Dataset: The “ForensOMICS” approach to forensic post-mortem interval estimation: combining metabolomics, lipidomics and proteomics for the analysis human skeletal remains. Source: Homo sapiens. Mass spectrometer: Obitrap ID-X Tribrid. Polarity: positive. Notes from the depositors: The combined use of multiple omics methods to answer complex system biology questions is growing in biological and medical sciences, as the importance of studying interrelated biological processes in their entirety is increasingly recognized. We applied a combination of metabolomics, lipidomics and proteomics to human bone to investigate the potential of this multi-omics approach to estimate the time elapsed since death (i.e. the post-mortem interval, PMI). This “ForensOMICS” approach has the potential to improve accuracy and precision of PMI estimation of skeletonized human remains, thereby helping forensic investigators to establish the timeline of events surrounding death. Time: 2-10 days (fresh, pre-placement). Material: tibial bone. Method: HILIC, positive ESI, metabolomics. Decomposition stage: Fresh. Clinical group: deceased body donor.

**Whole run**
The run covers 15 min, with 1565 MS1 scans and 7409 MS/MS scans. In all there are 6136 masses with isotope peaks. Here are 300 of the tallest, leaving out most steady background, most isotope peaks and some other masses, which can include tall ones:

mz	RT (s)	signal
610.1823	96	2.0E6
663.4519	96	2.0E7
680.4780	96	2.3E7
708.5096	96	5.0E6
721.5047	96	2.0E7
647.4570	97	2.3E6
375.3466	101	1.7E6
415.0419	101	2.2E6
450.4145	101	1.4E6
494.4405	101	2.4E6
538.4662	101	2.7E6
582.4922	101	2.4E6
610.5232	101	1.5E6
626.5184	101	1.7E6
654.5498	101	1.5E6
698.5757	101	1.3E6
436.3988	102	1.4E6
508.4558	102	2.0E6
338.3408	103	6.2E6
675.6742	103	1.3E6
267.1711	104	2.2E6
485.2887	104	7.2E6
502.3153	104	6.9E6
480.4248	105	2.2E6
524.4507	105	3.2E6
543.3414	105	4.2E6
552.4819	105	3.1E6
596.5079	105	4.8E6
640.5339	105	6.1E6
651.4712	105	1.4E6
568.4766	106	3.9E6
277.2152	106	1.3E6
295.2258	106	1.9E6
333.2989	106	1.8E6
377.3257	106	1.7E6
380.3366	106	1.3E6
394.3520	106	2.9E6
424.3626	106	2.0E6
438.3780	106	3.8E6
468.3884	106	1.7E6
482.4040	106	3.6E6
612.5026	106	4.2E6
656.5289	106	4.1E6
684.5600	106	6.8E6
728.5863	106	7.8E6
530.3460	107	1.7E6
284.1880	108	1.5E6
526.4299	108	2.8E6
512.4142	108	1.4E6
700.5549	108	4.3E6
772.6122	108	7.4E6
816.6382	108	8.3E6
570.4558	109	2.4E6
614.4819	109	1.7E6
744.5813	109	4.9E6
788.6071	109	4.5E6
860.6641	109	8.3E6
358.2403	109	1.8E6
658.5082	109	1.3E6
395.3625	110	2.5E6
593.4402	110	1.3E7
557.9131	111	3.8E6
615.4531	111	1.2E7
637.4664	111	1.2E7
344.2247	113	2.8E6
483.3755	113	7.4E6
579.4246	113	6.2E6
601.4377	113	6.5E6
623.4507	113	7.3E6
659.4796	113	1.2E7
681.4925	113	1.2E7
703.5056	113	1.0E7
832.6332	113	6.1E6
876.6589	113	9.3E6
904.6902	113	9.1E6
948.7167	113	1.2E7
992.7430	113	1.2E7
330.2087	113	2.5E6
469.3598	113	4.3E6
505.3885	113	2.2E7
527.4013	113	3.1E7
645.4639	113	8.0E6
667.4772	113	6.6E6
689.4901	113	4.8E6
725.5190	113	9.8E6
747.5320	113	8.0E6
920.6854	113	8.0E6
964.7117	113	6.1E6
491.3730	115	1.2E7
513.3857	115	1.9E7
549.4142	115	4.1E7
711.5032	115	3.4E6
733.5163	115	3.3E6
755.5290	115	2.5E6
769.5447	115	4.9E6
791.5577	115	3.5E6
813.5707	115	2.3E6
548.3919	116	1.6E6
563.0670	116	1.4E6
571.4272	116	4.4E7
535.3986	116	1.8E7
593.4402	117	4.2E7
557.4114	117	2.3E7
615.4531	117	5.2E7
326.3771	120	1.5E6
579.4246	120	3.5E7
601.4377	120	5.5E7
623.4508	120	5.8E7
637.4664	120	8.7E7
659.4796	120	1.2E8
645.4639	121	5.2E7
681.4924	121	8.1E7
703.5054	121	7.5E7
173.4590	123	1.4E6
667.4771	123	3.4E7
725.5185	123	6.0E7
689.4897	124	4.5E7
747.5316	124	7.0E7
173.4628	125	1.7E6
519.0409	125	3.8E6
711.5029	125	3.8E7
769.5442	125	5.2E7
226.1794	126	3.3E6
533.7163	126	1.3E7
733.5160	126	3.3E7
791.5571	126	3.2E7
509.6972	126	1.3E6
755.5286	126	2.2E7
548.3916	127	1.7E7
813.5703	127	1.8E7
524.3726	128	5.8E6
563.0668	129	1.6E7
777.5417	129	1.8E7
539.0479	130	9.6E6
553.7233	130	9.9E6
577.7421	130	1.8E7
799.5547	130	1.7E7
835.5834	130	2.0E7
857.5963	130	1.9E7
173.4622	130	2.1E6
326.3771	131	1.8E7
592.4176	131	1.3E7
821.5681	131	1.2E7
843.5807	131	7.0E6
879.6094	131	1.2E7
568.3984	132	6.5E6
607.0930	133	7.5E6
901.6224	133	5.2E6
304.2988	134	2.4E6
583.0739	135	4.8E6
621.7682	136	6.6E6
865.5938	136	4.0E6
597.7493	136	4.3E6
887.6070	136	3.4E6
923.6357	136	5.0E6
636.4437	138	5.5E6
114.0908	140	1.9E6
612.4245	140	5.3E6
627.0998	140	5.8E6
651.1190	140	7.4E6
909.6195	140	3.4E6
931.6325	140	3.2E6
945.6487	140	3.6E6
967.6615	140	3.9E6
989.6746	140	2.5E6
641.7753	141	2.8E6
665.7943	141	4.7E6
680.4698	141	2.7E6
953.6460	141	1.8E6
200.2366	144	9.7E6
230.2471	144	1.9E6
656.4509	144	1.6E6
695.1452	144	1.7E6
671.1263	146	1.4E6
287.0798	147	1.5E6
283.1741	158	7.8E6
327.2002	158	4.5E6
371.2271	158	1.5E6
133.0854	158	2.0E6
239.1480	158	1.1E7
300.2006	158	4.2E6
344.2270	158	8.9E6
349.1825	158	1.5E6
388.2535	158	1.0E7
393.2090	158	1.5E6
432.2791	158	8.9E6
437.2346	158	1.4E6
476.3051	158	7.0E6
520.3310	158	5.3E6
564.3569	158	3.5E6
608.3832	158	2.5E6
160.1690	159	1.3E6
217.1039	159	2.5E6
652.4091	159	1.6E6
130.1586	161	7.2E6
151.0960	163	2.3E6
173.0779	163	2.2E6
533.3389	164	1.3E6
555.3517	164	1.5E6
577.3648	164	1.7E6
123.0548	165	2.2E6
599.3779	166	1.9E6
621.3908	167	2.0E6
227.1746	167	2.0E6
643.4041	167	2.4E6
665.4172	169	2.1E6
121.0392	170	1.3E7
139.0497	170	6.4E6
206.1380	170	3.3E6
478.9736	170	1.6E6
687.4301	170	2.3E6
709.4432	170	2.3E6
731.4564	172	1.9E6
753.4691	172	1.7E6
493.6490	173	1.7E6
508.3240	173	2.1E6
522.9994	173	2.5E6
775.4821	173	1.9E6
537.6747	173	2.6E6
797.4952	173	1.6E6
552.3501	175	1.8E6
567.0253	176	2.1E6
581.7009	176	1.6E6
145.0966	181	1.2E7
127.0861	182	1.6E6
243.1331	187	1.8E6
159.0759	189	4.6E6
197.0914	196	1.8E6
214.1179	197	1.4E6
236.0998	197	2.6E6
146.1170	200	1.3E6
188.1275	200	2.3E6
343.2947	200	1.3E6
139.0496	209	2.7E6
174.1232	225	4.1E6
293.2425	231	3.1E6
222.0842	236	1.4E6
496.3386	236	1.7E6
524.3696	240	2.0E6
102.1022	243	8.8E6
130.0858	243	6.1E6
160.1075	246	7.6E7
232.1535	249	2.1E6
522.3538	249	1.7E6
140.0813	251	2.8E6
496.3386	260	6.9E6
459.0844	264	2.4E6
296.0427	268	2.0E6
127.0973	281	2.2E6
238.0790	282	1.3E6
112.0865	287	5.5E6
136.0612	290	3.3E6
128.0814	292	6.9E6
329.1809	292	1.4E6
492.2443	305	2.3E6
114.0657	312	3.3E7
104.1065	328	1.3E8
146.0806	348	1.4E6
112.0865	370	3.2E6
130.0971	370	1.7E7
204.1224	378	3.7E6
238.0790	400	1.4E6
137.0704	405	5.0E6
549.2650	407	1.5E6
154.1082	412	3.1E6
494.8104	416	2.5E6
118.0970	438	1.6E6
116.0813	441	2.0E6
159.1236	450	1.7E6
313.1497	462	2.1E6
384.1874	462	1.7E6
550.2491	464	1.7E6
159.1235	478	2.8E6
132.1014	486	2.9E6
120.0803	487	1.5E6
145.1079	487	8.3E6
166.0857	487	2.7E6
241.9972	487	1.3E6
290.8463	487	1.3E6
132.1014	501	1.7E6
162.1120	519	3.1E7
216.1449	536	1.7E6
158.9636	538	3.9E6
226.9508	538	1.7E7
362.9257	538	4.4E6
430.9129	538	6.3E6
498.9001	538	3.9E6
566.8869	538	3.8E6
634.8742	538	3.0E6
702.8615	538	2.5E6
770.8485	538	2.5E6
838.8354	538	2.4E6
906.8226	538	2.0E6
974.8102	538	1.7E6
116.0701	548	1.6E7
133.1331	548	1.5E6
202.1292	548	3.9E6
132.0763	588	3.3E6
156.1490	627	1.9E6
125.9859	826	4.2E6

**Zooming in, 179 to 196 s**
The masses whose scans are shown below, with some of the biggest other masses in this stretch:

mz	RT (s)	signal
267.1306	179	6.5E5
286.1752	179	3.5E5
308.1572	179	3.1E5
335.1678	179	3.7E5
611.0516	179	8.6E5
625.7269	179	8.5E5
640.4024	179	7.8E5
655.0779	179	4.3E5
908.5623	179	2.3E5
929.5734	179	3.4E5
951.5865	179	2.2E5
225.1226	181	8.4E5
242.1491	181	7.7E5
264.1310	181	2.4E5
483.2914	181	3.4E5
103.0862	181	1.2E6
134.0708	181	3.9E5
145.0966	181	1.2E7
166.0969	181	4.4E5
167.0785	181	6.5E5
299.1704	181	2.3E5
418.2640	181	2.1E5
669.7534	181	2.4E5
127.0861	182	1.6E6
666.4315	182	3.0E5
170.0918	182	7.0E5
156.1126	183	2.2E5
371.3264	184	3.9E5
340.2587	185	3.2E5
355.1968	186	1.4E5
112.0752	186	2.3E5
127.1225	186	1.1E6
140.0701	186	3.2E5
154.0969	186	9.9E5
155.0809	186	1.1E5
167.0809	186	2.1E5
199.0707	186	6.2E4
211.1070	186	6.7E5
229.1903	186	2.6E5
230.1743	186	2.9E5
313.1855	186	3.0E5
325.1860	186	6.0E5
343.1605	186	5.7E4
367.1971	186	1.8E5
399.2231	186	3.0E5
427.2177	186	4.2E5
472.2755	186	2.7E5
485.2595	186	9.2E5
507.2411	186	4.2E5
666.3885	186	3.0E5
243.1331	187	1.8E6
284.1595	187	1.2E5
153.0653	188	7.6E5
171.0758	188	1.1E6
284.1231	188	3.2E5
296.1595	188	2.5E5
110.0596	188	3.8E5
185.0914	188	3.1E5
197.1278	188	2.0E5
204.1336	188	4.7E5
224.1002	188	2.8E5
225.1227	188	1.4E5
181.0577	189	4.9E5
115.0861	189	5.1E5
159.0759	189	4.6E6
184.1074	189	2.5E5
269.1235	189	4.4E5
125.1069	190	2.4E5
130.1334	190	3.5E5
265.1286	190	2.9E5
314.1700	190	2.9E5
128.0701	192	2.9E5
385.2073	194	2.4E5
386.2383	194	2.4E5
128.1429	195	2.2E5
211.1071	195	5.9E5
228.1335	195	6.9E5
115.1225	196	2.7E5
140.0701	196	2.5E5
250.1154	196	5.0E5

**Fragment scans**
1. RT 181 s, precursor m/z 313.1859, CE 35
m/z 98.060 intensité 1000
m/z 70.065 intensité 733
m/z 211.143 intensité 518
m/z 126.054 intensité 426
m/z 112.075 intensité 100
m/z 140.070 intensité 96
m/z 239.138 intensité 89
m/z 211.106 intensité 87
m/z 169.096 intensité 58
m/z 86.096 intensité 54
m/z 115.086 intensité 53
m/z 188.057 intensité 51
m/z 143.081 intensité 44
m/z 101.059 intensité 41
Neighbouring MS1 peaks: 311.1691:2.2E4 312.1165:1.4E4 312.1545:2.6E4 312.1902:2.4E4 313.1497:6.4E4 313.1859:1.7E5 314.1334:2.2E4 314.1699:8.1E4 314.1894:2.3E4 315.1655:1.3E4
Ion C14H25N4O4+, likely [M+H]+ of C14H24N4O4; structure open. Confidence 0.77. Likely class: Carboxylic acids and derivatives.
Peaks:
m/z 70.065 C4H8N+
m/z 86.096 C5H12N+
m/z 98.060 C5H8NO+
m/z 101.059 C5H9O2+
m/z 112.075 C6H10NO+
m/z 115.086 C5H11N2O+ (loss of C9H14N2O3)
m/z 126.054 C6H8NO2+ (loss of C8H17N3O2)
m/z 140.070 C7H10NO2+ (loss of C7H15N3O2)
m/z 143.081 C6H11N2O2+ (loss of C8H14N2O2)
m/z 169.096 C8H13N2O2+ (loss of C6H12N2O2)
m/z 211.106 C10H15N2O3+ (loss of C4H10N2O)
m/z 211.143 C11H19N2O2+ (loss of C3H6N2O2)
m/z 239.138 C12H19N2O3+ (loss of C2H6N2O)
Ranked candidates for C14H24N4O4 [M+H]+:
12% CC(C)CC(NC(=O)C1CCCN1C=O)C(=O)NCC(N)=O
4% CCC(C)C(NC(=O)C1CCCN1C=O)C(=O)NCC(N)=O (in silico)
84% not listed

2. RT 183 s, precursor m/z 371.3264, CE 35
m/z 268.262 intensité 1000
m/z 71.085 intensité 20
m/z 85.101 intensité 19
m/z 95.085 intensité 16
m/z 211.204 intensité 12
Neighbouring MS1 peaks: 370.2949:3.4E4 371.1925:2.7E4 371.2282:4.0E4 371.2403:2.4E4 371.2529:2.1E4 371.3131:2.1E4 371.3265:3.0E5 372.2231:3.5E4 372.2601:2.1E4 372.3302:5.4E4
Ion formula probably C21H43N2O3+. Confidence 0.77.
Peaks:
m/z 268.262 C17H34NO+ (loss of C4H9NO2)

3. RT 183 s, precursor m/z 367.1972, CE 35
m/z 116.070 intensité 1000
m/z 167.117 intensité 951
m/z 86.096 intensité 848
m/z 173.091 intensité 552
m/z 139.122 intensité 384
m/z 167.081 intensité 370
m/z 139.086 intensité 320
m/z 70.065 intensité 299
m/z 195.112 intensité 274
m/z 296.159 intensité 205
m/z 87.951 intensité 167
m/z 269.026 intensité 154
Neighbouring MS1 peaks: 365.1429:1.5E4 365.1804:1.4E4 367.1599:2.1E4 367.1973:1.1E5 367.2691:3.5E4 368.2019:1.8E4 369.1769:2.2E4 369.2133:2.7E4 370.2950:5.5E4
Ranked ion formulas (unconfirmed): C17H27N4O5+, score 0.16.

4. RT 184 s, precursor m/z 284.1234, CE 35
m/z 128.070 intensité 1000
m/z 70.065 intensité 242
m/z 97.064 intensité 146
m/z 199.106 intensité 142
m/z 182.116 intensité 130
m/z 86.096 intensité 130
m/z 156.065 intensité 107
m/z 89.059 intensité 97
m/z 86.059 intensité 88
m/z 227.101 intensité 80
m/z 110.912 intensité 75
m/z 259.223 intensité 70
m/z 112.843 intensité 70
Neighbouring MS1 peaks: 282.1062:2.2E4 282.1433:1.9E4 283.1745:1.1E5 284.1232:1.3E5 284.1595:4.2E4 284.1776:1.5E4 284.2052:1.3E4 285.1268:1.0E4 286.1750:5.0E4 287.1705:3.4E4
Ion C12H18N3O5+, likely [M+H]+ of C12H17N3O5; structure open. Confidence 0.95.
Peaks:
m/z 70.065 C4H8N+
m/z 86.059 C4H8NO+ (loss of C8H10N2O4)
m/z 86.096 C5H12N+ (loss of C7H6N2O5)
m/z 89.059 C4H9O2+ (loss of C8H9N3O3)
m/z 97.064 C6H9O+ (loss of C6H9N3O4)
m/z 128.070 C6H10NO2+ (loss of C6H8N2O3)
m/z 156.065 C7H10NO3+ (loss of C5H8N2O2)
m/z 182.116 C10H16NO2+ (loss of C2H2N2O3)
m/z 199.106 C9H15N2O3+ (loss of C3H3NO2)
m/z 227.101 C10H15N2O4+ (loss of C2H3NO)

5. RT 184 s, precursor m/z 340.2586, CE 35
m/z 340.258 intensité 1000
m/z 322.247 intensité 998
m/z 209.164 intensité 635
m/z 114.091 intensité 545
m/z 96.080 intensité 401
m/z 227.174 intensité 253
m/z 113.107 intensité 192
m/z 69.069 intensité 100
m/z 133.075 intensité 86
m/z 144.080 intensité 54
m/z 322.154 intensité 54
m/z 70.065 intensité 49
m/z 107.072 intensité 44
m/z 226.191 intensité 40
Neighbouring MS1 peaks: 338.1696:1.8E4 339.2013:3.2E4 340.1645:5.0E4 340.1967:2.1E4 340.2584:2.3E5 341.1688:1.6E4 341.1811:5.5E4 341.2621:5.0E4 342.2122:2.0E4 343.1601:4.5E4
[M+H]+ of C18H33N3O3, probably O=C1CCCCCNC(=O)CCCCCNC(=O)CCCCCN1. Confidence 0.75. Likely class: Lactams.
Peaks:
m/z 69.069 C5H9+
m/z 70.065 C4H8N+
m/z 96.080 C6H10N+
m/z 113.107 C6H13N2+
m/z 114.091 C6H12NO+
m/z 133.075 C8H9N2+
m/z 144.080 C10H10N+
m/z 209.164 C12H21N2O+ (loss of C6H13NO2)
m/z 227.174 C12H23N2O2+ (loss of C6H11NO)
m/z 322.247 C18H32N3O2+ (loss of H2O)
m/z 340.258 C18H34N3O3+ precursor
Ranked candidates for C18H33N3O3 [M+H]+:
75% O=C1CCCCCNC(=O)CCCCCNC(=O)CCCCCN1
25% not listed

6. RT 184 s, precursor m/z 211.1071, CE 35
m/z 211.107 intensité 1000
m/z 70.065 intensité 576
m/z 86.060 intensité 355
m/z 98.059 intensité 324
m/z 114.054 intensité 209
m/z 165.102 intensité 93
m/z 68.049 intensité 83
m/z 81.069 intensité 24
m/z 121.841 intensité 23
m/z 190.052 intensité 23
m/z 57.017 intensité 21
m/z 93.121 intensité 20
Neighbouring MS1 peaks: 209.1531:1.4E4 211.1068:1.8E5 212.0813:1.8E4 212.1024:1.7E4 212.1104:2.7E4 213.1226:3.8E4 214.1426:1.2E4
Tentatively Cyclic-Pro-hyp, O=C1C2CC(O)CN2C(=O)C2CCCN12 or a related isomer (C10H14N2O3, [M+H]+). Confidence 0.59. Likely class: Carboxylic acids and derivatives.
Peaks:
m/z 68.049 C4H6N+ (loss of C6H9NO3)
m/z 70.065 C4H8N+ (loss of C6H7NO3)
m/z 81.069 C6H9+ (loss of C4H6N2O3)
m/z 86.060 C4H8NO+ (loss of C6H7NO2)
m/z 98.059 C5H8NO+ (loss of C5H7NO2)
m/z 114.054 C5H8NO2+ (loss of C5H7NO)
m/z 165.102 C9H13N2O+ (loss of CH2O2)
m/z 211.107 C10H15N2O3+ precursor

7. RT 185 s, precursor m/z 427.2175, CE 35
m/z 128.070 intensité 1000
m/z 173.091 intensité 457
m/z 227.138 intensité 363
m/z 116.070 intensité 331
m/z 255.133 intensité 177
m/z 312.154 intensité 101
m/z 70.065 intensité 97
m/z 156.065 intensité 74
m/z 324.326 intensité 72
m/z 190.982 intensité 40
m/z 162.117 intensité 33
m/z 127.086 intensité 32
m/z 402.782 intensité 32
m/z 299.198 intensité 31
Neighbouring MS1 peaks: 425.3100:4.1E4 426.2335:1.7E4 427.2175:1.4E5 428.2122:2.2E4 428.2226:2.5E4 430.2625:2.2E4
Ion formula probably C19H31N4O7+. Confidence 0.57.
Peaks:
m/z 70.065 C4H8N+
m/z 116.070 C5H10NO2+
m/z 128.070 C6H10NO2+
m/z 156.065 C7H10NO3+
m/z 173.091 C7H13N2O3+
m/z 227.138 C11H19N2O3+
m/z 255.133 C12H19N2O4+ (loss of C7H12N2O3)
m/z 312.154 C14H22N3O5+ (loss of C5H9NO2)

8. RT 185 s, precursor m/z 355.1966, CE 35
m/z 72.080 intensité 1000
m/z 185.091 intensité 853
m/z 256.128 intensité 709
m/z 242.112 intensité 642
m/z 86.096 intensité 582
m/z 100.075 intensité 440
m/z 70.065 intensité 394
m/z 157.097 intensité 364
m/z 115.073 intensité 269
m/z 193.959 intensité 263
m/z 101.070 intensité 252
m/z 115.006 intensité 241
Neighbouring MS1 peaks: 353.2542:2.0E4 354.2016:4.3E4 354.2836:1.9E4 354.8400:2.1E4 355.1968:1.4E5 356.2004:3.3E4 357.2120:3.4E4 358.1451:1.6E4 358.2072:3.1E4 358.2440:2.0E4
Ion formula probably C16H27N4O5+. Confidence 0.58.
Peaks:
m/z 70.065 C4H8N+
m/z 72.080 C4H10N+
m/z 86.096 C5H12N+
m/z 100.075 C5H10NO+
m/z 101.070 C4H9N2O+
m/z 157.097 C7H13N2O2+ (loss of C9H14N2O3)
m/z 185.091 C8H13N2O3+ (loss of C8H14N2O2)
m/z 242.112 C10H16N3O4+ (loss of C6H11NO)
m/z 256.128 C11H18N3O4+ (loss of C5H9NO)

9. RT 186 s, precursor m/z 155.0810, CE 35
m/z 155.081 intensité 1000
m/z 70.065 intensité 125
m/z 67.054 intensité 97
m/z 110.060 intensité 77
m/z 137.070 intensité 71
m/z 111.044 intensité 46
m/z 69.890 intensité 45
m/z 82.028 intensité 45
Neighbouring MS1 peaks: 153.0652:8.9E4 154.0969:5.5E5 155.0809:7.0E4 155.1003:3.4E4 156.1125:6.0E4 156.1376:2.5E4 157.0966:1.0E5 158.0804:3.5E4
The ion is C7H11N2O2+. Possibly formed in the source. Confidence 0.99.
Peaks:
m/z 67.054 C5H7+ (loss of C2H4N2O2)
m/z 70.065 C4H8N+ (loss of C3H3NO2)
m/z 82.028 C4H4NO+ (loss of C3H7NO)
m/z 110.060 C6H8NO+ (loss of CH3NO)
m/z 111.044 C6H7O2+ (loss of CH4N2)
m/z 137.070 C7H9N2O+ (loss of H2O)
m/z 155.081 C7H11N2O2+ precursor

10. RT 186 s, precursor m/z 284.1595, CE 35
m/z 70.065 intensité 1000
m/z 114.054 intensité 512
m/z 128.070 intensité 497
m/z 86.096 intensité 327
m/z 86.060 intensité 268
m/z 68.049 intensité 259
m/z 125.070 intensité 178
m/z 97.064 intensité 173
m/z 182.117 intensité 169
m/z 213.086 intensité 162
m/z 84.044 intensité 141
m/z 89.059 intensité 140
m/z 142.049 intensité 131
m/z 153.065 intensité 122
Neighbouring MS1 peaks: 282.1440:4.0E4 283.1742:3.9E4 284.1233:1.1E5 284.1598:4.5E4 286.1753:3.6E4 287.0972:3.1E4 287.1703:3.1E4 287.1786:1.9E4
Ion formula probably C13H22N3O4+. Confidence 0.57. The spectrum may be mixed.
Peaks:
m/z 68.049 C4H6N+
m/z 70.065 C4H8N+
m/z 84.044 C4H6NO+
m/z 86.060 C4H8NO+ (loss of C9H14N2O3)
m/z 86.096 C5H12N+ (loss of C8H10N2O4)
m/z 89.059 C4H9O2+ (loss of C9H13N3O2)
m/z 97.064 C6H9O+ (loss of C7H13N3O3)
m/z 114.054 C5H8NO2+ (loss of C8H14N2O2)
m/z 125.070 C6H9N2O+ (loss of C7H13NO3)
m/z 128.070 C6H10NO2+ (loss of C7H12N2O2)
m/z 142.049 C6H8NO3+ (loss of C7H14N2O)
m/z 153.065 C7H9N2O2+ (loss of C6H13NO2)
m/z 182.117 C10H16NO2+ (loss of C3H6N2O2)
m/z 213.086 C9H13N2O4+ (loss of C4H9N)

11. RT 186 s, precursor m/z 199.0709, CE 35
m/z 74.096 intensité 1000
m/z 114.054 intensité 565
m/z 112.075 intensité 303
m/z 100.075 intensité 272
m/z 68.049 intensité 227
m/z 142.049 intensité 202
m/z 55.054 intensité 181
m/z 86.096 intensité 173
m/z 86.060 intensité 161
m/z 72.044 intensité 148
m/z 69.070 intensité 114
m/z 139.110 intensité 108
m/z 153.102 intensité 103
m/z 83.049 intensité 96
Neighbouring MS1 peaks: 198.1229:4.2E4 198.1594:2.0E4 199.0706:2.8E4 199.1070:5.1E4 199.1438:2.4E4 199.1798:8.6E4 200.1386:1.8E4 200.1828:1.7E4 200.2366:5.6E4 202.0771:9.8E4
The ion is C8H11N2O4+. This scan alone may not settle the call. Confidence 0.97. The spectrum may be mixed.
Peaks:
m/z 55.054 C4H7+ (loss of C4H4N2O4)
m/z 68.049 C4H6N+ (loss of C4H5NO4)
m/z 69.070 C5H9+ (loss of C3H2N2O4)
m/z 72.044 C3H6NO+ (loss of C5H5NO3)
m/z 83.049 C5H7O+ (loss of C3H4N2O3)
m/z 86.060 C4H8NO+ (loss of C4H3NO3)
m/z 100.075 C5H10NO+ (loss of C3HNO3)
m/z 112.075 C6H10NO+ (loss of C2HNO3)
m/z 114.054 C5H8NO2+ (loss of C3H3NO2)
m/z 142.049 C6H8NO3+ (loss of C2H3NO)

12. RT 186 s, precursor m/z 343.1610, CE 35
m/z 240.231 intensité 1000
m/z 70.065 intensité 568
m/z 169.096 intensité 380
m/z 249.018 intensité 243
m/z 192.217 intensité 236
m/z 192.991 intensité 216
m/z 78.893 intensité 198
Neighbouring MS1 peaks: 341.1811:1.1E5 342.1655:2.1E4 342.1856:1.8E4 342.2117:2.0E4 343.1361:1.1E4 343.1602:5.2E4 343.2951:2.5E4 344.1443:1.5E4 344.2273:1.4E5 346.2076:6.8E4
Ion formula probably C14H23N4O6+. This scan alone may not settle the call. Some main peaks are unassigned, so the spectrum may be mixed.

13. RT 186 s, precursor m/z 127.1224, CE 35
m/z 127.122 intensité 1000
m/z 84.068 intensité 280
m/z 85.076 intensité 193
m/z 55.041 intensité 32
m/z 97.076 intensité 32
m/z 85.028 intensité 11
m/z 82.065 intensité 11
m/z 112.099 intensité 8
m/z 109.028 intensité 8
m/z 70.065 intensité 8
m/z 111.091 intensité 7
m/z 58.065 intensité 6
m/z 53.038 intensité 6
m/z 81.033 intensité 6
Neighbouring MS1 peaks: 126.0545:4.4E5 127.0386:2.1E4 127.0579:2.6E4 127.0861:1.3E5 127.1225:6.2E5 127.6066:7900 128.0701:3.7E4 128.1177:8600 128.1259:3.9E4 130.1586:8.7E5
[M+H]+ of C7H14N2; best candidate, uncertain: 2-butyl-4,5-dihydro-1H-imidazole, CCCCC1=NCCN1. Confidence 0.52.
Peaks:
m/z 85.076 C4H9N2+ (loss of C3H6)
m/z 97.076 C5H9N2+ (loss of C2H6)
m/z 127.122 C7H15N2+ precursor
Ranked candidates for C7H14N2 [M+H]+:
52% 2-butyl-4,5-dihydro-1H-imidazole, CCCCC1=NCCN1
5% 4-butyl-2,3-dihydro-1H-imidazole, CCCCC1=CNCN1
43% not listed

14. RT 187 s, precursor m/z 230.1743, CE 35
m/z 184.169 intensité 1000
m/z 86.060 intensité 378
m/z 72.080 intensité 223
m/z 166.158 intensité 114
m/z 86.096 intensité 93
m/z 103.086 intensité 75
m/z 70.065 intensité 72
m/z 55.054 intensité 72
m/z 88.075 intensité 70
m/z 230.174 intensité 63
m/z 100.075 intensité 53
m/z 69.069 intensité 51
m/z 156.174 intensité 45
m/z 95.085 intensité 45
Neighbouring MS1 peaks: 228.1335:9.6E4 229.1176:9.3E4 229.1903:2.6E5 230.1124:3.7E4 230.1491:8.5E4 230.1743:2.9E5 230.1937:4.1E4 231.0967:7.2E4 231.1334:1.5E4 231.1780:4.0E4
Ion C12H24NO3+, likely [M+H]+ of C12H23NO3; structure open. Confidence 0.96. Likely class: Carboxylic acids and derivatives.
Peaks:
m/z 55.054 C4H7+ (loss of C8H17NO3)
m/z 69.069 C5H9+ (loss of C7H15NO3)
m/z 70.065 C4H8N+ (loss of C8H16O3)
m/z 72.080 C4H10N+ (loss of C8H14O3)
m/z 86.060 C4H8NO+ (loss of C8H16O2)
m/z 86.096 C5H12N+ (loss of C7H12O3)
m/z 88.075 C4H10NO+ (loss of C8H14O2)
m/z 95.085 C7H11+ (loss of C5H13NO3)
m/z 100.075 C5H10NO+ (loss of C7H14O2)
m/z 156.174 C10H22N+ (loss of C2H2O3)
m/z 166.158 C11H20N+ (loss of CH2O2 + H2O)
m/z 184.169 C11H22NO+ (loss of CH2O2)
m/z 230.174 C12H24NO3+ precursor

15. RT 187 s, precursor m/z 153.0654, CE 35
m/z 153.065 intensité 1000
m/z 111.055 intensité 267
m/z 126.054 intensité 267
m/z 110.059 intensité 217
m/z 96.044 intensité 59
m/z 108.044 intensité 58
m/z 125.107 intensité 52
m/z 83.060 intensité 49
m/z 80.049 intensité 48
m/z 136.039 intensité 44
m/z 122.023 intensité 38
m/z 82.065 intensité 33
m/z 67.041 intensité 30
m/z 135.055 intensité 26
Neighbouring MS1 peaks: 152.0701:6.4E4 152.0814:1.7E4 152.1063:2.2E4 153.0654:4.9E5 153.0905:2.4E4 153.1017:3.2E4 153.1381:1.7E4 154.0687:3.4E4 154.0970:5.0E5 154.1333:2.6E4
The ion is C7H9N2O2+. Confidence 1.00.
Peaks:
m/z 80.049 C5H6N+ (loss of C2H3NO2)
m/z 82.065 C5H8N+ (loss of C2HNO2)
m/z 83.060 C4H7N2+ (loss of C3H2O2)
m/z 96.044 C5H6NO+ (loss of C2H3NO)
m/z 108.044 C6H6NO+ (loss of CH3NO)
m/z 110.059 C6H8NO+ (loss of HNCO)
m/z 111.055 C5H7N2O+ (loss of C2H2O)
m/z 122.023 C6H4NO2+ (loss of CH5N)
m/z 126.054 C6H8NO2+ (loss of HCN)
m/z 135.055 C7H7N2O+ (loss of H2O)
m/z 136.039 C7H6NO2+ (loss of NH3)
m/z 153.065 C7H9N2O2+ precursor

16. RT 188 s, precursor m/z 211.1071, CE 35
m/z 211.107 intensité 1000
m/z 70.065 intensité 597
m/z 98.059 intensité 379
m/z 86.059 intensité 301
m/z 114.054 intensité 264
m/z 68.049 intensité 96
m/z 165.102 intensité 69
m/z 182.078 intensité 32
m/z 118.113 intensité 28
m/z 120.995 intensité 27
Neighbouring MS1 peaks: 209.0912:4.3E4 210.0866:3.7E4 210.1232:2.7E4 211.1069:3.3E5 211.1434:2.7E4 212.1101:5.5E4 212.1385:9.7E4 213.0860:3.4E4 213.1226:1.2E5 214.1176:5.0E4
Tentatively Cyclic-Pro-hyp, O=C1C2CC(O)CN2C(=O)C2CCCN12 or a related isomer (C10H14N2O3, [M+H]+). Confidence 0.59. Likely class: Carboxylic acids and derivatives.
Peaks:
m/z 68.049 C4H6N+ (loss of C6H9NO3)
m/z 70.065 C4H8N+ (loss of C6H7NO3)
m/z 86.059 C4H8NO+ (loss of C6H7NO2)
m/z 98.059 C5H8NO+ (loss of C5H7NO2)
m/z 114.054 C5H8NO2+ (loss of C5H7NO)
m/z 165.102 C9H13N2O+ (loss of CH2O2)
m/z 211.107 C10H15N2O3+ precursor

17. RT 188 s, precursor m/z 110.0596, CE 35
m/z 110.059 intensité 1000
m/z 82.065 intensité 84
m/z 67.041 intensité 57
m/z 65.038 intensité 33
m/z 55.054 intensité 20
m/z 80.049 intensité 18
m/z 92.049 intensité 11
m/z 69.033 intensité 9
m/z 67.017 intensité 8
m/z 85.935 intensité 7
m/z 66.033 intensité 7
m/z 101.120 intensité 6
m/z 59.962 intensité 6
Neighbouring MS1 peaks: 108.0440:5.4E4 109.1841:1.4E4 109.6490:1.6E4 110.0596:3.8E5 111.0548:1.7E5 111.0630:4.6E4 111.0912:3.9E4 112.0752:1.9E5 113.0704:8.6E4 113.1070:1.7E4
Appears at about the same time as scan 15, which has this ion among its fragments, so it may be a piece formed before the scan. Going by this scan only: The ion is C6H8NO+. Confidence 1.00. Likely class: Pyridines and derivatives. Possibly formed in the source.
Peaks:
m/z 55.054 C4H7+ (loss of C2HNO)
m/z 65.038 C5H5+ (loss of CH3NO)
m/z 66.033 C4H4N+ (loss of C2H4O)
m/z 67.017 C4H3O+ (loss of C2H5N)
m/z 69.033 C4H5O+ (loss of C2H3N)
m/z 80.049 C5H6N+ (loss of CH2O)
m/z 82.065 C5H8N+ (loss of CO)
m/z 92.049 C6H6N+ (loss of H2O)
m/z 110.059 C6H8NO+ precursor

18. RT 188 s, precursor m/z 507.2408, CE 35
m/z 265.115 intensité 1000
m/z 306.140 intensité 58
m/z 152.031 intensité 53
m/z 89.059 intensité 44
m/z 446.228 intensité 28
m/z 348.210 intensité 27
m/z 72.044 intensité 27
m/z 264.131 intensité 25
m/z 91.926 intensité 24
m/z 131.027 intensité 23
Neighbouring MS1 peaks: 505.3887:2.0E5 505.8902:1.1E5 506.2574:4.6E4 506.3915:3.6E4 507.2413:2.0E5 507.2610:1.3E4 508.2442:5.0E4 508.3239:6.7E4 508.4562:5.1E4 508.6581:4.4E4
Ion formula probably C22H36N4NaO8+. Confidence 0.73.
Peaks:
m/z 89.059 C4H9O2+
m/z 152.031 C5H7NNaO3+
m/z 265.115 C11H18N2NaO4+
m/z 306.140 C13H21N3NaO4+

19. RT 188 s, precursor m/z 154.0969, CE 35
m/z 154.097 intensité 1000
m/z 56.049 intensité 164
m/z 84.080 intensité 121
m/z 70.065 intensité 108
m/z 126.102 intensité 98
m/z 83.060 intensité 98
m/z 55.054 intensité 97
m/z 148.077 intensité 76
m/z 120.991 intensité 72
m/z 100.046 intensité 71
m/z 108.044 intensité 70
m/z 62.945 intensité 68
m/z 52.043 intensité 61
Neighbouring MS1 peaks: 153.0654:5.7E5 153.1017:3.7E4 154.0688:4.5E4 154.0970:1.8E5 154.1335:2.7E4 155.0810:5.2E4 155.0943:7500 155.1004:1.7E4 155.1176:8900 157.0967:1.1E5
The ion is C7H12N3O+. Confidence 0.92.
Peaks:
m/z 55.054 C4H7+ (loss of C3H5N3O)
m/z 56.049 C3H6N+ (loss of C4H6N2O)
m/z 70.065 C4H8N+ (loss of C3H4N2O)
m/z 83.060 C4H7N2+ (loss of C3H5NO)
m/z 84.080 C5H10N+ (loss of C2H2N2O)
m/z 108.044 C6H6NO+ (loss of CH6N2)
m/z 126.102 C6H12N3+ (loss of CO)
m/z 154.097 C7H12N3O+ precursor

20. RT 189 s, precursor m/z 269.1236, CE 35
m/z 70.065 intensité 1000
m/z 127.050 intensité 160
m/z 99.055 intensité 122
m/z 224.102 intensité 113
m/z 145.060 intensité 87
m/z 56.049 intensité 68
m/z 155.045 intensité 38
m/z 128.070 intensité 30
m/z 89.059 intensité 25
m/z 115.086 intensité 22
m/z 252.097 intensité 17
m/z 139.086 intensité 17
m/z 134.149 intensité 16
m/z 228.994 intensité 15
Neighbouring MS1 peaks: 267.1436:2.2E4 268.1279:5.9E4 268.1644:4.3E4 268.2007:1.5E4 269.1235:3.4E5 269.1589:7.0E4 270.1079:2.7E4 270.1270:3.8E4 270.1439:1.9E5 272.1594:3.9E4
Ion C11H17N4O4+, likely [M+H]+ of C11H16N4O4; structure open. Confidence 0.99.
Peaks:
m/z 56.049 C3H6N+
m/z 70.065 C4H8N+ (loss of C7H9N3O4)
m/z 99.055 C4H7N2O+ (loss of C7H10N2O3)
m/z 127.050 C5H7N2O2+ (loss of C6H10N2O2)
m/z 145.060 C5H9N2O3+ (loss of C6H8N2O)
m/z 224.102 C10H14N3O3+ (loss of CH3NO)
Ranked candidates for C11H16N4O4 [M+H]+:
16% CN1CC(=O)N(CC(=O)N2CCCC2C(N)=O)C1=O (in silico)
84% not listed

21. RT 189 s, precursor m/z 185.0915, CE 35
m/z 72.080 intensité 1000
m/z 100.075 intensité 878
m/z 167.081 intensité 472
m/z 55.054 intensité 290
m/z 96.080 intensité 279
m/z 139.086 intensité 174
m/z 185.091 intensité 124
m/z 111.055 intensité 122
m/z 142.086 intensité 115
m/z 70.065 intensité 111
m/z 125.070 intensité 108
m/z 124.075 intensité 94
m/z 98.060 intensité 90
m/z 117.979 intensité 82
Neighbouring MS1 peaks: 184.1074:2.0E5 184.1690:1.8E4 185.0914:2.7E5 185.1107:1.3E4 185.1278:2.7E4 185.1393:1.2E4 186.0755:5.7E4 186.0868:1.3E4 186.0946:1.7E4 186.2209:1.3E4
The ion is C8H13N2O3+. Confidence 1.00.
Peaks:
m/z 55.054 C4H7+ (loss of C4H6N2O3)
m/z 70.065 C4H8N+ (loss of C4H5NO3)
m/z 72.080 C4H10N+ (loss of C4H3NO3)
m/z 96.080 C6H10N+ (loss of C2H3NO3)
m/z 98.060 C5H8NO+ (loss of C3H5NO2)
m/z 100.075 C5H10NO+ (loss of C3H3NO2)
m/z 111.055 C5H7N2O+ (loss of C3H6O2)
m/z 124.075 C7H10NO+ (loss of CH3NO2)
m/z 125.070 C6H9N2O+ (loss of C2H4O2)
m/z 139.086 C7H11N2O+ (loss of CH2O2)
m/z 142.086 C7H12NO2+ (loss of HNCO)
m/z 167.081 C8H11N2O2+ (loss of H2O)
m/z 185.091 C8H13N2O3+ precursor

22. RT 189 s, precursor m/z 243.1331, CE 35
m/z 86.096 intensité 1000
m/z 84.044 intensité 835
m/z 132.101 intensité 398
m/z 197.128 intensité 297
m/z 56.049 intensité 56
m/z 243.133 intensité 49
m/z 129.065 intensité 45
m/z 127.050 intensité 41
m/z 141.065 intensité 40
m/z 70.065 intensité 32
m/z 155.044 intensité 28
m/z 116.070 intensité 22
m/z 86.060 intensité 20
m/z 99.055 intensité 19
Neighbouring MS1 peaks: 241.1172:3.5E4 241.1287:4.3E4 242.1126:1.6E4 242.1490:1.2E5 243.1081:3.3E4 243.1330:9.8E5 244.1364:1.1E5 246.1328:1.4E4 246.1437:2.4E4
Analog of Pyroglutamylvaline (CC(C)C(NC(=O)C1CCC(=O)N1)C(=O)O); mass difference +14.0157, +CH2. Likely C11H18N2O4, observed as [M+H]+. Reads as one more CH2 (methylated form or homolog). The scaffold is a hypothesis.
Peaks:
m/z 56.049 C3H6N+ (loss of C8H13NO4)
m/z 70.065 C4H8N+ (loss of C7H11NO4)
m/z 84.044 C4H6NO+ (loss of C7H13NO3)
m/z 86.096 C5H12N+ (loss of C6H7NO4)
m/z 116.070 C5H10NO2+ (loss of C6H9NO2)
m/z 129.065 C5H9N2O2+ (loss of C6H10O2)
m/z 132.101 C6H14NO2+ (loss of C5H5NO2)
m/z 197.128 C10H17N2O2+ (loss of CH2O2)
m/z 243.133 C11H19N2O4+ precursor

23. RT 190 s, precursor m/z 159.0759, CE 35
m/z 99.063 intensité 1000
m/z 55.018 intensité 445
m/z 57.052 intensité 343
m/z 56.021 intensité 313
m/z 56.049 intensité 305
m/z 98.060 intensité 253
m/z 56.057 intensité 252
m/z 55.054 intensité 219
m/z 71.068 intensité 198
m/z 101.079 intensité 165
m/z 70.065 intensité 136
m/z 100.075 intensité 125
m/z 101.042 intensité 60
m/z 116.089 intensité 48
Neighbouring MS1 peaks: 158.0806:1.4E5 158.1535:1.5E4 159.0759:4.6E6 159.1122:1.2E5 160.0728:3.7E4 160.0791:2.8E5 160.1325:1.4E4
Ion formula probably C6H11N2O3+. Some main peaks are unassigned, so the spectrum may be mixed.

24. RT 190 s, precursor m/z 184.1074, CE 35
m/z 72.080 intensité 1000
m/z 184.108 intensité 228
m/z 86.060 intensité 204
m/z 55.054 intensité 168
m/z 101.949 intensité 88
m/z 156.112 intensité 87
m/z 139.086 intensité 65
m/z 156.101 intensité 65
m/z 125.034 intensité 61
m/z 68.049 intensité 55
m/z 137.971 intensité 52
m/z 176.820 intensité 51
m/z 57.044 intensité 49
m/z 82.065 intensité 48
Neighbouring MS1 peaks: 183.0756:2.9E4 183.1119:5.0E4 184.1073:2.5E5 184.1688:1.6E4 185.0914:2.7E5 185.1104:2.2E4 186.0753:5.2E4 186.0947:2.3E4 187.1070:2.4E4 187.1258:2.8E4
The ion is C8H14N3O2+. Confidence 1.00.
Peaks:
m/z 55.054 C4H7+ (loss of C4H7N3O2)
m/z 57.044 C2H5N2+ (loss of C6H9NO2)
m/z 68.049 C4H6N+ (loss of C4H8N2O2)
m/z 72.080 C4H10N+ (loss of C4H4N2O2)
m/z 82.065 C5H8N+ (loss of C3H6N2O2)
m/z 86.060 C4H8NO+ (loss of C4H6N2O)
m/z 125.034 C5H5N2O2+ (loss of C3H9N)
m/z 139.086 C7H11N2O+ (loss of CH3NO)
m/z 156.112 C7H14N3O+ (loss of CO)
m/z 184.108 C8H14N3O2+ precursor

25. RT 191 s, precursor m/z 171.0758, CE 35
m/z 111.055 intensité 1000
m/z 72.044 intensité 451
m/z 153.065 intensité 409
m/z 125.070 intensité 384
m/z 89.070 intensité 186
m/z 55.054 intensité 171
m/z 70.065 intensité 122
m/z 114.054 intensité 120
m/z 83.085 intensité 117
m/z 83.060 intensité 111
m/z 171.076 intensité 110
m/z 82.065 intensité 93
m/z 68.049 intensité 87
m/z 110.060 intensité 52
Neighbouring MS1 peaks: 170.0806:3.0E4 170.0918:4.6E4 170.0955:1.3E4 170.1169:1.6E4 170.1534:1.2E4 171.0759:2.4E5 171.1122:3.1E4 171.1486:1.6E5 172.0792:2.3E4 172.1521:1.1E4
The ion is C7H11N2O3+. Possibly formed in the source. Confidence 1.00.
Peaks:
m/z 55.054 C4H7+ (loss of C3H4N2O3)
m/z 68.049 C4H6N+ (loss of C3H5NO3)
m/z 70.065 C4H8N+ (loss of C3H3NO3)
m/z 72.044 C3H6NO+ (loss of C4H5NO2)
m/z 82.065 C5H8N+ (loss of C2H3NO3)
m/z 83.060 C4H7N2+ (loss of C3H4O3)
m/z 83.085 C6H11+ (loss of CN2O3)
m/z 89.070 C3H9N2O+ (loss of C4H2O2)
m/z 110.060 C6H8NO+ (loss of CH3NO2)
m/z 111.055 C5H7N2O+ (loss of C2H4O2)
m/z 114.054 C5H8NO2+ (loss of C2H3NO)
m/z 125.070 C6H9N2O+ (loss of CH2O2)
m/z 153.065 C7H9N2O2+ (loss of H2O)
m/z 171.076 C7H11N2O3+ precursor

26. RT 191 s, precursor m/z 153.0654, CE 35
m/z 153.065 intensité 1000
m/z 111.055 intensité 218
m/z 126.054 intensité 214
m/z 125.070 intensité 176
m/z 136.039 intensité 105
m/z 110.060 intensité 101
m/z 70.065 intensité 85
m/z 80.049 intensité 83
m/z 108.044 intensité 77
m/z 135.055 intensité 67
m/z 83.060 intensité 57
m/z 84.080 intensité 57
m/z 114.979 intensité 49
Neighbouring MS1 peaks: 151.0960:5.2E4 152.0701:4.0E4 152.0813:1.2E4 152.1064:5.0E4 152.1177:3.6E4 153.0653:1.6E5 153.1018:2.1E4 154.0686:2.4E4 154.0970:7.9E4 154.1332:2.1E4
The ion is C7H9N2O2+. Confidence 1.00. Likely class: Pyridines and derivatives.
Peaks:
m/z 70.065 C4H8N+ (loss of C3HNO2)
m/z 80.049 C5H6N+ (loss of C2H3NO2)
m/z 83.060 C4H7N2+ (loss of C3H2O2)
m/z 108.044 C6H6NO+ (loss of CH3NO)
m/z 110.060 C6H8NO+ (loss of HNCO)
m/z 111.055 C5H7N2O+ (loss of C2H2O)
m/z 125.070 C6H9N2O+ (loss of CO)
m/z 126.054 C6H8NO2+ (loss of HCN)
m/z 135.055 C7H7N2O+ (loss of H2O)
m/z 136.039 C7H6NO2+ (loss of NH3)
m/z 153.065 C7H9N2O2+ precursor

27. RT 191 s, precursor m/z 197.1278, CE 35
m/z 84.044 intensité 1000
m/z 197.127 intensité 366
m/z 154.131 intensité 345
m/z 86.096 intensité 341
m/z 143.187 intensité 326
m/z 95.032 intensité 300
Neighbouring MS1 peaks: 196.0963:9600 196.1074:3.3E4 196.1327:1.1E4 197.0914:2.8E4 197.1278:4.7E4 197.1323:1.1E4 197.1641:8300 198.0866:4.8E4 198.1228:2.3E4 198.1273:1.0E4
Elutes with scan 22, which has this ion among its fragments, so it may be a piece formed before the scan. From this scan alone: [M+H]+ of C10H16N2O2; probably Fasoracetam, O=C1CCC(C(=O)N2CCCCC2)N1 or a near isomer. Confidence 0.83. Likely class: Carboxylic acids and derivatives. The spectrum may be mixed.
Peaks:
m/z 84.044 C4H6NO+ (loss of C6H11NO)
m/z 86.096 C5H12N+ (loss of C5H5NO2)
m/z 197.127 C10H17N2O2+ precursor
Ranked candidates for C10H16N2O2 [M+H]+:
45% Fasoracetam, O=C1CCC(C(=O)N2CCCCC2)N1
55% not listed

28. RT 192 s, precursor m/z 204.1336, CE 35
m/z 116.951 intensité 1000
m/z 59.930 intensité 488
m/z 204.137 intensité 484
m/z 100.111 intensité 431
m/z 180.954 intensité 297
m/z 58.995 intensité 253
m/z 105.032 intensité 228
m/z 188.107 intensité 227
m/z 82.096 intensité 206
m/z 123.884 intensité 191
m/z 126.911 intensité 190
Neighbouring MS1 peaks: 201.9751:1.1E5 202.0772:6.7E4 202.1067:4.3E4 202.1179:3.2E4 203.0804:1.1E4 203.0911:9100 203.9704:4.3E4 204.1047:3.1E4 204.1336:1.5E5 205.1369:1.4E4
Ion formula probably C8H18N3O3+. Another ion of the same compound would help confirm this. Some main peaks are unassigned, so the spectrum may be mixed.

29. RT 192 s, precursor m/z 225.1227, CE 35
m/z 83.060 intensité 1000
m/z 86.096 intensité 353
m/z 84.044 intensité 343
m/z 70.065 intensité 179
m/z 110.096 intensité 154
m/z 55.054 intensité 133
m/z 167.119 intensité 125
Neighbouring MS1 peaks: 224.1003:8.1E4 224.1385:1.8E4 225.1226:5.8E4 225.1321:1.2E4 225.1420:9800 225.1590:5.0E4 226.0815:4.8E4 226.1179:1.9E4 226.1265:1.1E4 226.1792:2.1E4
Comes out with scan 22, and together they fit one molecule, C11H18N2O4, as [M+H]+ there and [M+H-H2O]+ here. That would make the ion C11H17N2O3+.
Peaks:
m/z 55.054 C4H7+ (loss of C7H10N2O3)
m/z 70.065 C4H8N+ (loss of C7H9NO3)
m/z 83.060 C4H7N2+ (loss of C7H10O3)
m/z 84.044 C4H6NO+ (loss of C7H11NO2)
m/z 86.096 C5H12N+ (loss of C6H5NO3)
m/z 110.096 C7H12N+ (loss of C4H5NO3)

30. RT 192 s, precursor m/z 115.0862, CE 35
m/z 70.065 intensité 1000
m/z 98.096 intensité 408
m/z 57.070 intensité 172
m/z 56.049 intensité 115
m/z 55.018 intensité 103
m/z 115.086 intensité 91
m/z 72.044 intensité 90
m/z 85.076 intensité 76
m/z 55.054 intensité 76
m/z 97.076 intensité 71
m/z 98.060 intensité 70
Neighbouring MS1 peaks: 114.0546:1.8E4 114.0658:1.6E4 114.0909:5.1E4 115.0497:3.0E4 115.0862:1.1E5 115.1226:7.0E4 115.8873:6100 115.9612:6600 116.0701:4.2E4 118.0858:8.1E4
Ion C5H11N2O+, likely [M+H]+ of C5H10N2O; structure open. Confidence 1.00. Likely class: Carboxylic acids and derivatives.
Peaks:
m/z 55.018 C3H3O+ (loss of C2H8N2)
m/z 55.054 C4H7+ (loss of CH4N2O)
m/z 56.049 C3H6N+ (loss of C2H5NO)
m/z 57.070 C4H9+ (loss of CH2N2O)
m/z 70.065 C4H8N+ (loss of CH3NO)
m/z 72.044 C3H6NO+ (loss of C2H5N)
m/z 85.076 C4H9N2+ (loss of CH2O)
m/z 97.076 C5H9N2+ (loss of H2O)
m/z 98.060 C5H8NO+ (loss of NH3)
m/z 115.086 C5H11N2O+ precursor
Ranked candidates:
8% 3-aminopiperidin-2-one, NC1CCCNC1=O as [M+H]+
4% Ornithine, NCCCC(N)C(=O)O as [M+H-H2O]+
88% not listed

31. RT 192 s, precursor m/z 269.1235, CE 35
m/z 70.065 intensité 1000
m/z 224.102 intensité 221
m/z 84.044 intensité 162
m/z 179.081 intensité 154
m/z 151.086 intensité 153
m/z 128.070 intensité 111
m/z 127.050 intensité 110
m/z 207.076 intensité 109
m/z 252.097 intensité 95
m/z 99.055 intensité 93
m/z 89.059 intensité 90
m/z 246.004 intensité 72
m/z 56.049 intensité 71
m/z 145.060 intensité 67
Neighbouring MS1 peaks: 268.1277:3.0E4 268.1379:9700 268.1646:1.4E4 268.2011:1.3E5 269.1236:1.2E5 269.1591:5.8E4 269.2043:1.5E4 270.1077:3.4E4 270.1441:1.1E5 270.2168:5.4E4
The ion is C11H17N4O4+. Confidence 0.98.
Peaks:
m/z 56.049 C3H6N+
m/z 70.065 C4H8N+ (loss of C7H9N3O4)
m/z 84.044 C4H6NO+ (loss of C7H11N3O3)
m/z 89.059 C4H9O2+ (loss of C7H8N4O2)
m/z 99.055 C4H7N2O+ (loss of C7H10N2O3)
m/z 127.050 C5H7N2O2+ (loss of C6H10N2O2)
m/z 128.070 C6H10NO2+ (loss of C5H7N3O2)
m/z 145.060 C5H9N2O3+ (loss of C6H8N2O)
m/z 151.086 C8H11N2O+ (loss of C3H6N2O3)
m/z 179.081 C9H11N2O2+ (loss of C2H6N2O2)
m/z 207.076 C10H11N2O3+ (loss of CH6N2O)
m/z 224.102 C10H14N3O3+ (loss of CH3NO)
m/z 252.097 C11H14N3O4+ (loss of NH3)

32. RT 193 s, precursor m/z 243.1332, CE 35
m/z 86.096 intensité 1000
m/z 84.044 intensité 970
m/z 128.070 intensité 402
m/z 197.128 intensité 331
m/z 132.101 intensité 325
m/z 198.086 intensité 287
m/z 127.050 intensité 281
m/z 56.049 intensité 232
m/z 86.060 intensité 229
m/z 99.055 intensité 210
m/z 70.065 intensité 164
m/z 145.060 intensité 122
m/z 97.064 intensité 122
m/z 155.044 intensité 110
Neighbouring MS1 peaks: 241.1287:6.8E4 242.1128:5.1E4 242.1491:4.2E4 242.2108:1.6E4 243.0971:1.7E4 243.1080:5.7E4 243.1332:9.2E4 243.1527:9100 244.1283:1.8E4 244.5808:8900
The ion is C11H19N2O4+. Confidence 1.00. Likely class: Carboxylic acids and derivatives.
Peaks:
m/z 56.049 C3H6N+ (loss of C8H13NO4)
m/z 70.065 C4H8N+ (loss of C7H11NO4)
m/z 84.044 C4H6NO+ (loss of C7H13NO3)
m/z 86.060 C4H8NO+ (loss of C7H11NO3)
m/z 86.096 C5H12N+ (loss of C6H7NO4)
m/z 97.064 C6H9O+ (loss of C5H10N2O3)
m/z 99.055 C4H7N2O+ (loss of C7H12O3)
m/z 127.050 C5H7N2O2+ (loss of C6H12O2)
m/z 128.070 C6H10NO2+ (loss of C5H9NO2)
m/z 132.101 C6H14NO2+ (loss of C5H5NO2)
m/z 145.060 C5H9N2O3+ (loss of C6H10O)
m/z 155.044 C6H7N2O3+ (loss of C5H12O)
m/z 197.128 C10H17N2O2+ (loss of CH2O2)

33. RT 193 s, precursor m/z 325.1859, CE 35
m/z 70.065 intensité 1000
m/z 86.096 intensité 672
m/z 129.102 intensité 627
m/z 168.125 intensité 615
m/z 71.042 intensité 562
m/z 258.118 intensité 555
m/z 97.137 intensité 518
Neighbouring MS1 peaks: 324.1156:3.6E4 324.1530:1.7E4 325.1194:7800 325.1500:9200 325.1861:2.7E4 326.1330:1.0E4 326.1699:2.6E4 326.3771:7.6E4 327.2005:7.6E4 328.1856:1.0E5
Ion C15H25N4O4+, likely [M+H]+ of C15H24N4O4; structure open. This scan alone may not settle the call. Confidence 0.87.
Peaks:
m/z 70.065 C4H8N+
m/z 86.096 C5H12N+
m/z 129.102 C6H13N2O+ (loss of C9H12N2O3)
Ranked candidates for C15H24N4O4 [M+H]+:
14% CC(NC(=O)C1CCCN1C=O)C(=O)NCC(=O)N1CCCC1 (in silico)
86% not listed

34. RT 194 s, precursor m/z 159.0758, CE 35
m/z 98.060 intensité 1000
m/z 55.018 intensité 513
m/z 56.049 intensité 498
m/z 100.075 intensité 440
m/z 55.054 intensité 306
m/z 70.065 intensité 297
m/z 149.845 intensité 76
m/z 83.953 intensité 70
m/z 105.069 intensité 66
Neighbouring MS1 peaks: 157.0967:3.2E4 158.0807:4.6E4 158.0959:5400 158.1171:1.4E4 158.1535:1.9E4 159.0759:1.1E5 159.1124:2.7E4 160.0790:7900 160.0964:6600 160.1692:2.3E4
The ion is C6H11N2O3+. Confidence 0.99.
Peaks:
m/z 55.018 C3H3O+ (loss of C3H8N2O2)
m/z 55.054 C4H7+ (loss of C2H4N2O3)
m/z 56.049 C3H6N+ (loss of C3H5NO3)
m/z 70.065 C4H8N+ (loss of C2H3NO3)
m/z 98.060 C5H8NO+ (loss of CH3NO2)
m/z 100.075 C5H10NO+ (loss of CHNO2)
Ranked candidates for C6H10N2O3 [M+H]+:
8% (5-oxopyrrolidin-2-yl)methylcarbamic acid, O=C(O)NCC1CCC(=O)N1
5% 3-(2-oxo-1,3-oxazolidin-5-yl)propanamide, NC(=O)CCC1CNC(=O)O1
3% (6-oxopiperidin-3-yl)carbamic acid, O=C(O)NC1CCC(=O)NC1
84% not listed

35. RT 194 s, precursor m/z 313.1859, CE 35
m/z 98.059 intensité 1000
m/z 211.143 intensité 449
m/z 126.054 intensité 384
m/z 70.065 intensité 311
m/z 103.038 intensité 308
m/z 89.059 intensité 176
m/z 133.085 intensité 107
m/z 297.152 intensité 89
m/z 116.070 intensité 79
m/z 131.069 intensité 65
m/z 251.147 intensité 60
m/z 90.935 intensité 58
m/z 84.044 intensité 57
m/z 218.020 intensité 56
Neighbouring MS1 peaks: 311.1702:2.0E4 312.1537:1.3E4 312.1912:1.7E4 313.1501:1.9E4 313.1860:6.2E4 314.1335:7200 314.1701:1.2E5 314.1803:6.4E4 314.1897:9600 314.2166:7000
Ion C14H25N4O4+, likely [M+H]+ of C14H24N4O4; structure open. Confidence 0.73. Likely class: Carboxylic acids and derivatives.
Peaks:
m/z 70.065 C4H8N+
m/z 84.044 C4H6NO+
m/z 98.059 C5H8NO+
m/z 103.038 C4H7O3+
m/z 116.070 C5H10NO2+ (loss of C9H15N3O2)
m/z 126.054 C6H8NO2+ (loss of C8H17N3O2)
m/z 131.069 C6H11O3+ (loss of C8H14N4O)
m/z 211.143 C11H19N2O2+ (loss of C3H6N2O2)
Ranked candidates for C14H24N4O4 [M+H]+:
12% CC(C)CC(NC(=O)C1CCCN1C=O)C(=O)NCC(N)=O
4% CCC(C)C(NC(=O)C1CCCN1C=O)C(=O)NCC(N)=O (in silico)
84% not listed

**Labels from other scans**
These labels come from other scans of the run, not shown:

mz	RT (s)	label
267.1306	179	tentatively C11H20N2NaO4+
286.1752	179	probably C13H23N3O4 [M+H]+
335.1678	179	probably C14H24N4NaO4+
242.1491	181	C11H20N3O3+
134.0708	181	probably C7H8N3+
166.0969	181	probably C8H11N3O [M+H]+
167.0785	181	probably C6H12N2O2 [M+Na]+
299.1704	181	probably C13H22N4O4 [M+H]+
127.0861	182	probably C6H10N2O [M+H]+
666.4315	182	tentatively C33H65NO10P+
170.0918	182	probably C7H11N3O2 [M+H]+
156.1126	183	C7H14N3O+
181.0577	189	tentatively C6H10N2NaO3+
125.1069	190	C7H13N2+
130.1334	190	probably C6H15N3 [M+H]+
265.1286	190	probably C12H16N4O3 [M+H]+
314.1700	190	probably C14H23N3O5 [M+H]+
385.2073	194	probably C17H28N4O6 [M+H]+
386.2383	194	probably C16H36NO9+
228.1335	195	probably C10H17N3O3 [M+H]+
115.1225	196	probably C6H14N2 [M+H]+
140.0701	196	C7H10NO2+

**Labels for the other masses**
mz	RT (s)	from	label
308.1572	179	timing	probably [M+Na]+ of the molecule that gives 286.1752 (C13H23N3O4)
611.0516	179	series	likely a PEG-type polymer or detergent, in a series 44.026 Da apart in neutral mass
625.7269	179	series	likely a PEG-type polymer or detergent, in a series 44.026 Da apart in neutral mass
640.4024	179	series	likely a PEG-type polymer or detergent, in a series 44.026 Da apart in neutral mass
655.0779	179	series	likely a PEG-type polymer or detergent, in a series 44.026 Da apart in neutral mass
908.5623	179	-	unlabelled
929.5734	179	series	likely a PEG-type polymer or detergent, in a series 44.026 Da apart in neutral mass
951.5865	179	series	likely a PEG-type polymer or detergent, in a series 44.026 Da apart in neutral mass
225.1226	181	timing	probably [M+H-NH3]+ of the molecule that gives 242.1491 (C11H19N3O3)
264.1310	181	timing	probably [M+Na]+ of the molecule that gives 242.1491 (C11H19N3O3)
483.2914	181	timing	probably [2M+H]+ of the molecule that gives 242.1491 (C11H19N3O3)
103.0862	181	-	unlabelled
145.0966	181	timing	probably [M+H]+ of the molecule that gives 167.0785 (C6H12N2O2)
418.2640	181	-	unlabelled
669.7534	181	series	likely a PEG-type polymer or detergent, in a series 44.026 Da apart in neutral mass
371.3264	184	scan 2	tentatively C21H43N2O3+
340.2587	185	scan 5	likely O=C1CCCCCNC(=O)CCCCCNC(=O)CCCCCN1, C18H33N3O3 [M+H]+, usually a lab contaminant
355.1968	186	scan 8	tentatively C16H27N4O5+
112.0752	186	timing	probably an in-source fragment of the molecule that gives 313.1855 (C14H24N4O4)
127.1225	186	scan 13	tentatively 2-butyl-4,5-dihydro-1H-imidazole, C7H14N2 [M+H]+
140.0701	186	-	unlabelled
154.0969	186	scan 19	C7H12N3O+
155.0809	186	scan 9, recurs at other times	C7H11N2O2+ (perhaps background, or a peak's tail)
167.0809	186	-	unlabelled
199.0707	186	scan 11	probably C8H11N2O4+ (the spectrum may be mixed)
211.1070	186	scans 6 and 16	tentatively Cyclic-Pro-hyp or an isomer, C10H14N2O3 [M+H]+
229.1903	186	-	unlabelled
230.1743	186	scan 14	probably C12H23NO3 [M+H]+
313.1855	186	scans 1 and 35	probably C14H24N4O4 [M+H]+
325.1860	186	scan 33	probably C15H24N4O4 [M+H]+
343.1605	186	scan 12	tentatively C14H23N4O6+ (the spectrum may be mixed)
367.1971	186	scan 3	unlabelled
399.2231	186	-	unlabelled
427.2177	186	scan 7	tentatively C19H31N4O7+
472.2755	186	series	likely a PEG-type polymer or detergent, in a series 44.026 Da apart in neutral mass
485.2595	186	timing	probably [2M+H]+ of the molecule that gives 243.1331 (C11H18N2O4)
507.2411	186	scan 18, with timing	probably [2M+Na]+ of the molecule that gives 243.1331 (C11H18N2O4)
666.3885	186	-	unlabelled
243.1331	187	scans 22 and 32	probably C11H18N2O4 [M+H]+
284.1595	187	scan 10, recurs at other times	tentatively C13H22N3O4+ (the spectrum may be mixed) (perhaps background, or a peak's tail)
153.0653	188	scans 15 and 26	C7H9N2O2+
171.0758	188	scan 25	C7H11N2O3+
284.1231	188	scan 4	probably C12H17N3O5 [M+H]+
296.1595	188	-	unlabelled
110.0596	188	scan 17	C6H8NO+
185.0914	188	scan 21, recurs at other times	C8H13N2O3+ (perhaps background, or a peak's tail)
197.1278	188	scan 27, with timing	likely Fasoracetam or an isomer, C10H16N2O2 [M+H]+ (the spectrum may be mixed), though it may just be an in-source fragment of the molecule that gives 243.1331 (C11H18N2O4)
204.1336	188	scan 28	tentatively C8H18N3O3+ (the spectrum may be mixed)
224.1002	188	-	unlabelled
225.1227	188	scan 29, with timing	probably [M+H-H2O]+ of the molecule that gives 243.1331 (C11H18N2O4)
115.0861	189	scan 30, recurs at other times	probably C5H10N2O [M+H]+ (perhaps background, or a peak's tail)
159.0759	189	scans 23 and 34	tentatively C6H11N2O3+ (the spectrum may be mixed)
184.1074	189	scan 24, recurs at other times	C8H14N3O2+ (perhaps background, or a peak's tail)
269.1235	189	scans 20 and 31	probably C11H16N4O4 [M+H]+
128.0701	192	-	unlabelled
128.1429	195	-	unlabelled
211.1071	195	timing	probably [M+H-NH3]+ of the molecule that gives 228.1335 (C10H17N3O3)
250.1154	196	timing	probably [M+Na]+ of the molecule that gives 228.1335 (C10H17N3O3)

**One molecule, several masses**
- At 179 s, 2 masses probably come from one molecule, C13H23N3O4: 286.1752 [M+H]+ and 308.1572 [M+Na]+.
- At 181 s, 4 masses probably come from one molecule, C11H19N3O3: 242.1491 [M+H]+, 264.1310 [M+Na]+, 483.2914 [2M+H]+ and 225.1226 [M+H-NH3]+.
- At 181 s, 2 masses probably come from one molecule, C6H12N2O2: 167.0785 [M+Na]+ and 145.0966 [M+H]+.
- At 186 s, 2 masses probably come from one molecule, C14H24N4O4: 313.1855 [M+H]+ and 112.0752 fragment.
- At 187 s, 4 masses probably come from one molecule, C11H18N2O4: 243.1331 [M+H]+, 225.1227 [M+H-H2O]+, 485.2595 [2M+H]+ and 507.2411 [2M+Na]+.
- At 195 s, 3 masses probably come from one molecule, C10H17N3O3: 228.1335 [M+H]+, 250.1154 [M+Na]+ and 211.1071 [M+H-NH3]+.